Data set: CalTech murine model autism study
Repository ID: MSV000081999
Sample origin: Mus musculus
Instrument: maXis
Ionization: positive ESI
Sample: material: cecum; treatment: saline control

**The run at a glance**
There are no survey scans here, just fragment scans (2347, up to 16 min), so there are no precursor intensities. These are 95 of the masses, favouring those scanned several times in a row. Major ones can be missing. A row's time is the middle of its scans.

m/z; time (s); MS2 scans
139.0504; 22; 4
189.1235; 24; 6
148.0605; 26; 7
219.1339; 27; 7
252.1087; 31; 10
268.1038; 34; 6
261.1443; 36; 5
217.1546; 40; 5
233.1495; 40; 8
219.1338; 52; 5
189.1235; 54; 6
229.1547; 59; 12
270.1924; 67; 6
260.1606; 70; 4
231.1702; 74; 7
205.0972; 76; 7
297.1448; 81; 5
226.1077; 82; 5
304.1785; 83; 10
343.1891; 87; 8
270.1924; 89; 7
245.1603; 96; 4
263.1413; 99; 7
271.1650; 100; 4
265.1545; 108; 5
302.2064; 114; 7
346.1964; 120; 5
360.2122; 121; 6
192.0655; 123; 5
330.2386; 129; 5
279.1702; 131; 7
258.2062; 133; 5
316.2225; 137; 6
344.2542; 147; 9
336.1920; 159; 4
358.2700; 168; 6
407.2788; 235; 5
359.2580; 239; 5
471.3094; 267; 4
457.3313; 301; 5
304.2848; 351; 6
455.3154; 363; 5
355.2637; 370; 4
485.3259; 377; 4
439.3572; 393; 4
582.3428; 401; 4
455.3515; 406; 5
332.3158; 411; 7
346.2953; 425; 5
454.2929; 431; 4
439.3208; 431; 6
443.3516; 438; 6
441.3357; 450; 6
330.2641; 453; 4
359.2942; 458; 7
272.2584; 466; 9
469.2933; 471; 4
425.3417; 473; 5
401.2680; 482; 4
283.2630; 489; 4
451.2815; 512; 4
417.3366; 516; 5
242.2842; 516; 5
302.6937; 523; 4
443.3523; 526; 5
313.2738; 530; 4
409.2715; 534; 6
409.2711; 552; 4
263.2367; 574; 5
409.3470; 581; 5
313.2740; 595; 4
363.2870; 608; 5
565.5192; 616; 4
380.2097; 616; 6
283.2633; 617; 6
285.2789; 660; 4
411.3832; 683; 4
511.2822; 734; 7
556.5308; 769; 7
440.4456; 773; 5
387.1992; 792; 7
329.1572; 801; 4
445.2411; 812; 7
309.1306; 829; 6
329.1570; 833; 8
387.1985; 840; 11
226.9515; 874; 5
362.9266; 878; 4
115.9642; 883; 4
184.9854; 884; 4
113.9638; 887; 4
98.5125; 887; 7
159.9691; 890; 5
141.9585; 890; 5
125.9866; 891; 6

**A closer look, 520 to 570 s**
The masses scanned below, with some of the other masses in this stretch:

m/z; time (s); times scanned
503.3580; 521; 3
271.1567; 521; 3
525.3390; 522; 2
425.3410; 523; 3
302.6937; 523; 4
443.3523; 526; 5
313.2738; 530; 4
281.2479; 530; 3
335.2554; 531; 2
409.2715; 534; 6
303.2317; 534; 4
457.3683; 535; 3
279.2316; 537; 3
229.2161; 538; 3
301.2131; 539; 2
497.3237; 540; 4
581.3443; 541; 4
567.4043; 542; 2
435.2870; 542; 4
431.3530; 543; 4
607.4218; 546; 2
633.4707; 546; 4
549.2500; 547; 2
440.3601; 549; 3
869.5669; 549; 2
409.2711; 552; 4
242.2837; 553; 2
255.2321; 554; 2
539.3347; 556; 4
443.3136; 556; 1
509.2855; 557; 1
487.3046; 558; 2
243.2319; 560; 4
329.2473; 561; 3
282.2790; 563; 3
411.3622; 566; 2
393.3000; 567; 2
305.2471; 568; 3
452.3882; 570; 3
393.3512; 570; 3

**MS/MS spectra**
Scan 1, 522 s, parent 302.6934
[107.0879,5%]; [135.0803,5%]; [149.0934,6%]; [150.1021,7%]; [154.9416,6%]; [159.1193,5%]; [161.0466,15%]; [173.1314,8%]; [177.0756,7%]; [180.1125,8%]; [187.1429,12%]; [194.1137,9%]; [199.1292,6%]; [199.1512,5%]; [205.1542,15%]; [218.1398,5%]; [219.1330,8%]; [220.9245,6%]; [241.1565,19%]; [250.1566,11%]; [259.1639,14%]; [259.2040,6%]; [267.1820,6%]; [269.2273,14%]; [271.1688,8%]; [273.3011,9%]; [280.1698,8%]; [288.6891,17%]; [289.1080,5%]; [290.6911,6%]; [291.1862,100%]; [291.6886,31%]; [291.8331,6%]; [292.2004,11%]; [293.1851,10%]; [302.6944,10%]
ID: Unassigned.

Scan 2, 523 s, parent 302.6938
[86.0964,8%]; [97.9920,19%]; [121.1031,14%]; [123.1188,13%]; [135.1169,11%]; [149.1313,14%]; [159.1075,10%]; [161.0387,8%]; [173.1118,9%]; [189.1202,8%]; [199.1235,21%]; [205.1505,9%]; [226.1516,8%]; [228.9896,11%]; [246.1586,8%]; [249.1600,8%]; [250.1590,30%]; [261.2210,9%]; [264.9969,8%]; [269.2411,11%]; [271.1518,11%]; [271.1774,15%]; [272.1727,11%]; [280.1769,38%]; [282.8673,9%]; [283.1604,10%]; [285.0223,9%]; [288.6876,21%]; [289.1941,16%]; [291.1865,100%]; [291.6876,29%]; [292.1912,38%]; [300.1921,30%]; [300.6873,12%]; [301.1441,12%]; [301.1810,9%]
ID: Fragments with one fitting formula: 86.0964 C5H12N+.

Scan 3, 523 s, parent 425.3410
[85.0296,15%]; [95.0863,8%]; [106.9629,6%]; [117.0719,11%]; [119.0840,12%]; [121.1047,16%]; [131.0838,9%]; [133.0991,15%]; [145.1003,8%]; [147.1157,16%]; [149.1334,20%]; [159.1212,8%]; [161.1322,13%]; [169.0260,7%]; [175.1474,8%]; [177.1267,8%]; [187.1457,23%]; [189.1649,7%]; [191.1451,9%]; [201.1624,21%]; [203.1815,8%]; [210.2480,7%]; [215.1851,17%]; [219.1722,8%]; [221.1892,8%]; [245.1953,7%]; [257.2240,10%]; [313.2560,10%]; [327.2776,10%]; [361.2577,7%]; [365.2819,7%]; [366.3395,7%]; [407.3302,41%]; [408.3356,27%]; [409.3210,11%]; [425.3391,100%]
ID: Ion formula C29H45O2+; adduct and structure open.

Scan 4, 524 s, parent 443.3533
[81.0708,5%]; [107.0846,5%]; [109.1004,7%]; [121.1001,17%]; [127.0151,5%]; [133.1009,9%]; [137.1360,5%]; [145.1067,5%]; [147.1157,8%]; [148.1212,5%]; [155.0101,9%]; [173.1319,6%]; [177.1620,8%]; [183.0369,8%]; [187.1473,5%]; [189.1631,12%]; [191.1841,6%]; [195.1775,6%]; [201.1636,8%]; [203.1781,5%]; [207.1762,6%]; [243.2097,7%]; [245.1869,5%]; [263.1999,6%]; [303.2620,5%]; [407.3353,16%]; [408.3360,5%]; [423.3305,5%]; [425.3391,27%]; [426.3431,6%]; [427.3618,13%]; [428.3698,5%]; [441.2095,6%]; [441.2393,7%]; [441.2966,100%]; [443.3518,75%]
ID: Best ion formula, uncertain: C29H47O3+. This scan alone may not settle the call.

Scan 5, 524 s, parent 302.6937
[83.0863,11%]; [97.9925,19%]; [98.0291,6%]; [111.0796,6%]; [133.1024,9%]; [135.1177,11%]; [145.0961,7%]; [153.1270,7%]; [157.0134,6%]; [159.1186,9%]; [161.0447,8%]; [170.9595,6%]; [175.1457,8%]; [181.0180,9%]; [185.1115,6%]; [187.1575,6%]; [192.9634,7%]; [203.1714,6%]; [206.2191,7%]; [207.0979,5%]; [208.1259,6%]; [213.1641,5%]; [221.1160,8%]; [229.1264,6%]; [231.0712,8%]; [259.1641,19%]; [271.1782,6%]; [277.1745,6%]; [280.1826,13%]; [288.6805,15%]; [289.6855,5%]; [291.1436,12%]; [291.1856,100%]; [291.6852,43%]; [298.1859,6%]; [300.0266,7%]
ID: Unassigned.

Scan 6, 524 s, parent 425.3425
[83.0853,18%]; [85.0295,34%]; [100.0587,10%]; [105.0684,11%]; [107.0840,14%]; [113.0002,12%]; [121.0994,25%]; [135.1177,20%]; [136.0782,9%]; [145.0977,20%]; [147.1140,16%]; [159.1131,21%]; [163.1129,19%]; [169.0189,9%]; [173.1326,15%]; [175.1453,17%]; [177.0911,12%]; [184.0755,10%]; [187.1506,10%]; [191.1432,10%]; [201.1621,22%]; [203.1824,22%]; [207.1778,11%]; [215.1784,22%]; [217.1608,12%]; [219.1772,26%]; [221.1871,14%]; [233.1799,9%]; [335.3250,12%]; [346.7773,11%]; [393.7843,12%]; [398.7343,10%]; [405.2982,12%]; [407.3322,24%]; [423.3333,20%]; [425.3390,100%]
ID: Neutral losses: H2O to 407.3322. Fragments with one fitting formula: 173.1326 C13H17+, 159.1131 C7H15N2O2+, 145.0977 C6H13N2O2+, 83.0853 C6H11+.

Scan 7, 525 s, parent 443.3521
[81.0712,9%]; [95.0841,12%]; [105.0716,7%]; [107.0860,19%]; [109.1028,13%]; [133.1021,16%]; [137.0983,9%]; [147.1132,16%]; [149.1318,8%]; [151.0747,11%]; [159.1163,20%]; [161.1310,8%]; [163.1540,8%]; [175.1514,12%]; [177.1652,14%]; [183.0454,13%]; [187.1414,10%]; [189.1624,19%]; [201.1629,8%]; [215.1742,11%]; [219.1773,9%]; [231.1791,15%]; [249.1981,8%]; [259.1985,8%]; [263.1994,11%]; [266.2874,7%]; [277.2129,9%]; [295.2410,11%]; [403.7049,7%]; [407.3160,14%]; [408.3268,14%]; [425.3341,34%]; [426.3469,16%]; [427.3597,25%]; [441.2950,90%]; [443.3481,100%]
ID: Fragments with one fitting formula: 159.1163 C12H15+, 149.1318 C11H17+, 147.1132 C6H15N2O2+, 107.0860 C8H11+.

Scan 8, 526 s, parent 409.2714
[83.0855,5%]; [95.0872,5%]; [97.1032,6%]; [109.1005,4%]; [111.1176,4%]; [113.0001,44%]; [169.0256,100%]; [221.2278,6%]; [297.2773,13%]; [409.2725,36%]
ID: Best ion formula, uncertain: C20H42O6P+. Estimated probability 0.58.
Assigned peaks:
- 409.2725: C20H42O6P+ (precursor)
- 169.0256: C4H10O5P+
- 113.0001: CH6O4P+
- 111.1176: C8H15+
- 109.1005: C8H13+
- 83.0855: C6H11+
Possible structures for C20H41O6P [M+H]+ (probability):
- CCCCCCCCCCCCCCCC1OCC(COP(=O)(O)OC)O1 (in silico): 0.16
- not listed: 0.84

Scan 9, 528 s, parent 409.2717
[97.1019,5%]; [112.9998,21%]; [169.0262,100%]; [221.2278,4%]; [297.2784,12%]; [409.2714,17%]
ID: Best ion formula, uncertain: C20H42O6P+. Estimated probability 0.58.
Assigned peaks:
- 409.2714: C20H42O6P+ (precursor)
- 297.2784: C19H37O2+
- 169.0262: C4H10O5P+
- 112.9998: CH6O4P+
- 97.1019: C7H13+
Possible structures for C20H41O6P [M+H]+ (probability):
- CCCCCCCCCCCCCCCC1OCC(COP(=O)(O)OC)O1 (in silico): 0.16
- not listed: 0.84

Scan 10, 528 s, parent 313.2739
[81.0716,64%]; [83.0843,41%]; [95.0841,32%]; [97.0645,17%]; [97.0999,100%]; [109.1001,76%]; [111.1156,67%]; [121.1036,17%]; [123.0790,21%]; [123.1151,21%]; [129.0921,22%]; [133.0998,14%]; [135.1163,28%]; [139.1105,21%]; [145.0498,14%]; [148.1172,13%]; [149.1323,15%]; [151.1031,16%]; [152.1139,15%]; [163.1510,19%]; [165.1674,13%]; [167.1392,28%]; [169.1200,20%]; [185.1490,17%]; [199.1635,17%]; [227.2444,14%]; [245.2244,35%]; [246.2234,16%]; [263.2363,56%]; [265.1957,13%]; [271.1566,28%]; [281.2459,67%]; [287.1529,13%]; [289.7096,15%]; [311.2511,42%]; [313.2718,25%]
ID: Ion formula C19H37O3+; adduct and structure open.

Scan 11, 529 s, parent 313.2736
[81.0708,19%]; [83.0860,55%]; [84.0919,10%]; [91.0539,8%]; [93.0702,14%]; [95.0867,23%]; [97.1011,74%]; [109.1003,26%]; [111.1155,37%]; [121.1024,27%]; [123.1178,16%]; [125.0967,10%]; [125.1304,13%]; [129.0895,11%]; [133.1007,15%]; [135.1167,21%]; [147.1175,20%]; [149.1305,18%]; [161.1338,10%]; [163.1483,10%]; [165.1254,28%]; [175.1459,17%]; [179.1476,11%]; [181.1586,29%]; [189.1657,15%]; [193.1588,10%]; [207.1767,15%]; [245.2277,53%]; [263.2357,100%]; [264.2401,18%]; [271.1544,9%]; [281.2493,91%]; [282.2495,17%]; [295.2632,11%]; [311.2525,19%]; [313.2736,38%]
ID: Ion formula C19H37O3+; adduct and structure open. This scan alone may not settle the call.

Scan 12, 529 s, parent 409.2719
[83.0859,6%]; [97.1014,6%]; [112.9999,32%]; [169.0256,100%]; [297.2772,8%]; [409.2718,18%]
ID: Best ion formula, uncertain: C20H42O6P+. Estimated probability 0.58.
Assigned peaks:
- 409.2718: C20H42O6P+ (precursor)
- 169.0256: C4H10O5P+
- 112.9999: CH6O4P+
- 97.1014: C7H13+
- 83.0859: C6H11+
Possible structures for C20H41O6P [M+H]+ (probability):
- CCCCCCCCCCCCCCCC1OCC(COP(=O)(O)OC)O1 (in silico): 0.16
- not listed: 0.84

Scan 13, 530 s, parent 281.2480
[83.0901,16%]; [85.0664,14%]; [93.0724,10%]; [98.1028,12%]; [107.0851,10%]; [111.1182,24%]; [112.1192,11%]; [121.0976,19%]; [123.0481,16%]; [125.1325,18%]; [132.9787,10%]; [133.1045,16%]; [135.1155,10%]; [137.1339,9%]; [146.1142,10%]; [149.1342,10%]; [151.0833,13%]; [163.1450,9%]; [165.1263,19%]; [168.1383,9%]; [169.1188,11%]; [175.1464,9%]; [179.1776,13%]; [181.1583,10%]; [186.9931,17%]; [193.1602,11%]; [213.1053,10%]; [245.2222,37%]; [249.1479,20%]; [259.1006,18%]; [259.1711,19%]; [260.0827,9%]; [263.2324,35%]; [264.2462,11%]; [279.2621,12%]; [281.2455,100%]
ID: Fragments with one fitting formula: 125.1325 C9H17+, 107.0851 C8H11+.

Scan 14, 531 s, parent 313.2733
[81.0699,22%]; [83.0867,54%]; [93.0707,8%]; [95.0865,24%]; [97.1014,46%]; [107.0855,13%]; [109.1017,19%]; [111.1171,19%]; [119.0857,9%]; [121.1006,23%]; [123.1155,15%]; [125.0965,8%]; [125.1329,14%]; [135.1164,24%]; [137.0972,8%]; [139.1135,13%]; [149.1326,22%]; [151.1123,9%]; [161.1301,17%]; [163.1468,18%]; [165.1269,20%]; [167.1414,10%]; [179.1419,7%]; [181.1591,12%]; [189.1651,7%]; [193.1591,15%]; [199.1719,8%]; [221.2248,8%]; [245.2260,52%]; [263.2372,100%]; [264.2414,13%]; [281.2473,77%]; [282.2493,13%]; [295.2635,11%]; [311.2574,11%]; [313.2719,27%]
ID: Ion formula C19H37O3+; adduct and structure open. Estimated probability 1.00.
Assigned peaks:
- 313.2719: C19H37O3+ (precursor)
- 295.2635: C19H35O2+
- 281.2473: C18H33O2+
- 263.2372: C18H31O+
- 245.2260: C18H29+
- 181.1591: C12H21O+
- 165.1269: C11H17O+
- 151.1123: C10H15O+
- 149.1326: C11H17+
- 135.1164: C10H15+
- 125.1329: C9H17+
- 125.0965: C8H13O+
- 121.1006: C9H13+
- 119.0857: C9H11+
- 111.1171: C8H15+
- 109.1017: C8H13+
- 107.0855: C8H11+
- 97.1014: C7H13+
- 93.0707: C7H9+
- 81.0699: C6H9+

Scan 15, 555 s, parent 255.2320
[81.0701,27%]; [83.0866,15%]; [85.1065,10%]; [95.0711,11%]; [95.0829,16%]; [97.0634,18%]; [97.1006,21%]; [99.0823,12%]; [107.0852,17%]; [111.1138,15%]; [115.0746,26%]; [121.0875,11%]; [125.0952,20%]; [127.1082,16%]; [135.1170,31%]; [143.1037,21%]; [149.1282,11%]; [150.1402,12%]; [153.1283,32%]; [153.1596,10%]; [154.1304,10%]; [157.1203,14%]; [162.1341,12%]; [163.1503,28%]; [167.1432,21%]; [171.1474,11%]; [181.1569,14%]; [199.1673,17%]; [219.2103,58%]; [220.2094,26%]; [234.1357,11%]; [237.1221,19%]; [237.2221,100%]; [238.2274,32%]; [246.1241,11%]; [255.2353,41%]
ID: Ion formula C16H31O2+; adduct and structure open. Estimated probability 0.99.
Assigned peaks:
- 237.2221: C16H29O+
- 219.2103: C16H27+
- 167.1432: C11H19O+
- 153.1283: C10H17O+
- 135.1170: C10H15+
- 125.0952: C8H13O+
- 115.0746: C6H11O2+
- 107.0852: C8H11+
- 97.1006: C7H13+
- 81.0701: C6H9+
Possible structures for C16H30O2 [M+H]+ (probability):
- 5-hexadecanolide, CCCCCCCCCCCC1CCCC(=O)O1: 0.06
- not listed: 0.94

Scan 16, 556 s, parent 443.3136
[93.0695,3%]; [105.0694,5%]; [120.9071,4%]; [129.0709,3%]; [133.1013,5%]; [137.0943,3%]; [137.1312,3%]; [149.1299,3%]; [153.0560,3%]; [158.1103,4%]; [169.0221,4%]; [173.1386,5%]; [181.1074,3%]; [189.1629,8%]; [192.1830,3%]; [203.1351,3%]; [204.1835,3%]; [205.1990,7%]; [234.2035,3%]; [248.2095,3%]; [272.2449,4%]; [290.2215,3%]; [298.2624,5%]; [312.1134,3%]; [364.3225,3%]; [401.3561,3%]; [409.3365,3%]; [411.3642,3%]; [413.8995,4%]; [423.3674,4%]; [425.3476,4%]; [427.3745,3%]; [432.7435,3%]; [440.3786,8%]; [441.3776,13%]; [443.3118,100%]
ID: Fragments with one fitting formula: 133.1013 C10H13+, 105.0694 C8H9+, 93.0695 C7H9+.

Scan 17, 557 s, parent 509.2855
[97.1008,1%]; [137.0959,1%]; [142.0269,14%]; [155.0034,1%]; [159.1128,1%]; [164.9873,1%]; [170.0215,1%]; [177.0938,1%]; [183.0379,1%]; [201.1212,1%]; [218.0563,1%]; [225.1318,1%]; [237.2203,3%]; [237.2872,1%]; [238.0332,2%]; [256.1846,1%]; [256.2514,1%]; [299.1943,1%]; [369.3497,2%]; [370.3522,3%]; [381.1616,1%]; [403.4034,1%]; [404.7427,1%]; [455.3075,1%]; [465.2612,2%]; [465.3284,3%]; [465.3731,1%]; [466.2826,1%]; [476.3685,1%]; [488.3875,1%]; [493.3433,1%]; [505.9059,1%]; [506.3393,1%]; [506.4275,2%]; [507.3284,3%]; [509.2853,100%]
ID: Best ion formula, uncertain: C29H42NaO6+. This ion alone may not settle the call. Estimated probability 0.90.
Assigned peaks:
- 509.2853: C29H42NaO6+ (precursor)
- 465.2612: C27H38NaO5+
- 237.2203: C16H29O+
- 142.0269: C6H6O4+•
- 137.0959: C9H13O+
- 97.1008: C7H13+

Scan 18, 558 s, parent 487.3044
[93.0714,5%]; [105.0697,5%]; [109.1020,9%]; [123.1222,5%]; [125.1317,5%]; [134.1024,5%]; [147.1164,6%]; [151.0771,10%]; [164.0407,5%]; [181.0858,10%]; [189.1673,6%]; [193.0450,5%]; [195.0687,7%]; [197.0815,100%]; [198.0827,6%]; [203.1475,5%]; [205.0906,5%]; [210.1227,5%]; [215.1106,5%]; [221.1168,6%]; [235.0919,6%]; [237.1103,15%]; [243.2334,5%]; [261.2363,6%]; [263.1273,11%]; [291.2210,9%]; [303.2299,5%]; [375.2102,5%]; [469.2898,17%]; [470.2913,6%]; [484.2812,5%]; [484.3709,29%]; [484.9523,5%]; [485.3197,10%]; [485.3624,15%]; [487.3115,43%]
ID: Ion formula C29H43O6+; adduct and structure open. Estimated probability 0.93.
Assigned peaks:
- 263.1273: C15H19O4+
- 221.1168: C13H17O3+
- 197.0815: C10H13O4+
- 181.0858: C10H13O3+
- 147.1164: C11H15+
- 125.1317: C9H17+
- 109.1020: C8H13+
- 105.0697: C8H9+

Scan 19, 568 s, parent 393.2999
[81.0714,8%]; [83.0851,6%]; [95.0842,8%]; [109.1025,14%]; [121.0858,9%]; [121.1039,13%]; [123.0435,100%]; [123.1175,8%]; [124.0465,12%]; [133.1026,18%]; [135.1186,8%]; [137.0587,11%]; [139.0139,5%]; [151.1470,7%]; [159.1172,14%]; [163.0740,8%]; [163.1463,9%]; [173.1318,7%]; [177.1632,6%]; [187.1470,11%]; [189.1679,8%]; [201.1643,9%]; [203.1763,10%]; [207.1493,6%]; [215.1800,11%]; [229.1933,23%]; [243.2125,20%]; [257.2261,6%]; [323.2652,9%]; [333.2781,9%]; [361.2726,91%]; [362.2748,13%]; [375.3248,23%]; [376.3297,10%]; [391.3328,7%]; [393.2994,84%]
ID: Ion formula C24H41O4+; adduct and structure open. Estimated probability 0.93.
Assigned peaks:
- 393.2994: C24H41O4+ (precursor)
- 361.2726: C23H37O3+
- 333.2781: C22H37O2+
- 257.2261: C19H29+
- 215.1800: C16H23+
- 201.1643: C15H21+
- 177.1632: C13H21+
- 173.1318: C13H17+
- 159.1172: C12H15+
- 123.1175: C9H15+
- 123.0435: C7H7O2+
- 121.0858: C5H13O3+
- 83.0851: C6H11+
Possible structures for C24H40O4 [M+H]+ (probability):
- Muqubilin, CC(=CCCC1(C)CCC(C(C)C(=O)O)OO1)CCC1=C(C)CCCC1(C)C: 0.15
- not listed: 0.85

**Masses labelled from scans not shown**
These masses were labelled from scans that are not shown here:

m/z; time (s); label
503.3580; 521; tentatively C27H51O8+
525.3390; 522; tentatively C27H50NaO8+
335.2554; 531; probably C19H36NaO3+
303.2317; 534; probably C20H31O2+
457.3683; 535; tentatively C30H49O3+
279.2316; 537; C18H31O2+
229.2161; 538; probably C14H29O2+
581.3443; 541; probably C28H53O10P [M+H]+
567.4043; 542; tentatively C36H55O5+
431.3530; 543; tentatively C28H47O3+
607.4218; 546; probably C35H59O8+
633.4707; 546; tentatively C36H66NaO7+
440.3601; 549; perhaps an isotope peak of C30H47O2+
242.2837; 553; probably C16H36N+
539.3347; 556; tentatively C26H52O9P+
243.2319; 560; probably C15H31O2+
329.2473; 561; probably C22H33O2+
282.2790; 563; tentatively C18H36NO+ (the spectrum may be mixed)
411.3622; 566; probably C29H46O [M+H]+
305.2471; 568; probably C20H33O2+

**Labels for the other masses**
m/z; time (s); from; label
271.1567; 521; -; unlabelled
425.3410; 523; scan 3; probably C29H45O2+
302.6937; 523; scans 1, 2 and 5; unlabelled
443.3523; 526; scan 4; tentatively C29H47O3+
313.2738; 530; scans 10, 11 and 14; probably C19H37O3+
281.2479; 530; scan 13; unlabelled
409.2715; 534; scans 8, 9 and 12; tentatively C20H42O6P+
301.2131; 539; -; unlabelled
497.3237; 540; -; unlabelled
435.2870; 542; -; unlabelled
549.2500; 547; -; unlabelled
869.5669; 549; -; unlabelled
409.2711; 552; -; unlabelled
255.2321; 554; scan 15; C16H31O2+
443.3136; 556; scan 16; unlabelled
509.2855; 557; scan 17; tentatively C29H42NaO6+
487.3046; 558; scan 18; C29H43O6+
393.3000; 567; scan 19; C24H41O4+
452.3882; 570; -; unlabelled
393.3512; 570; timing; probably [M+H-H2O]+ of the molecule that gives 411.3622 (C29H46O)

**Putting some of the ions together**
- At 566 s, 2 masses probably come from one molecule, C29H46O: 411.3622 [M+H]+ and 393.3512 [M+H-H2O]+.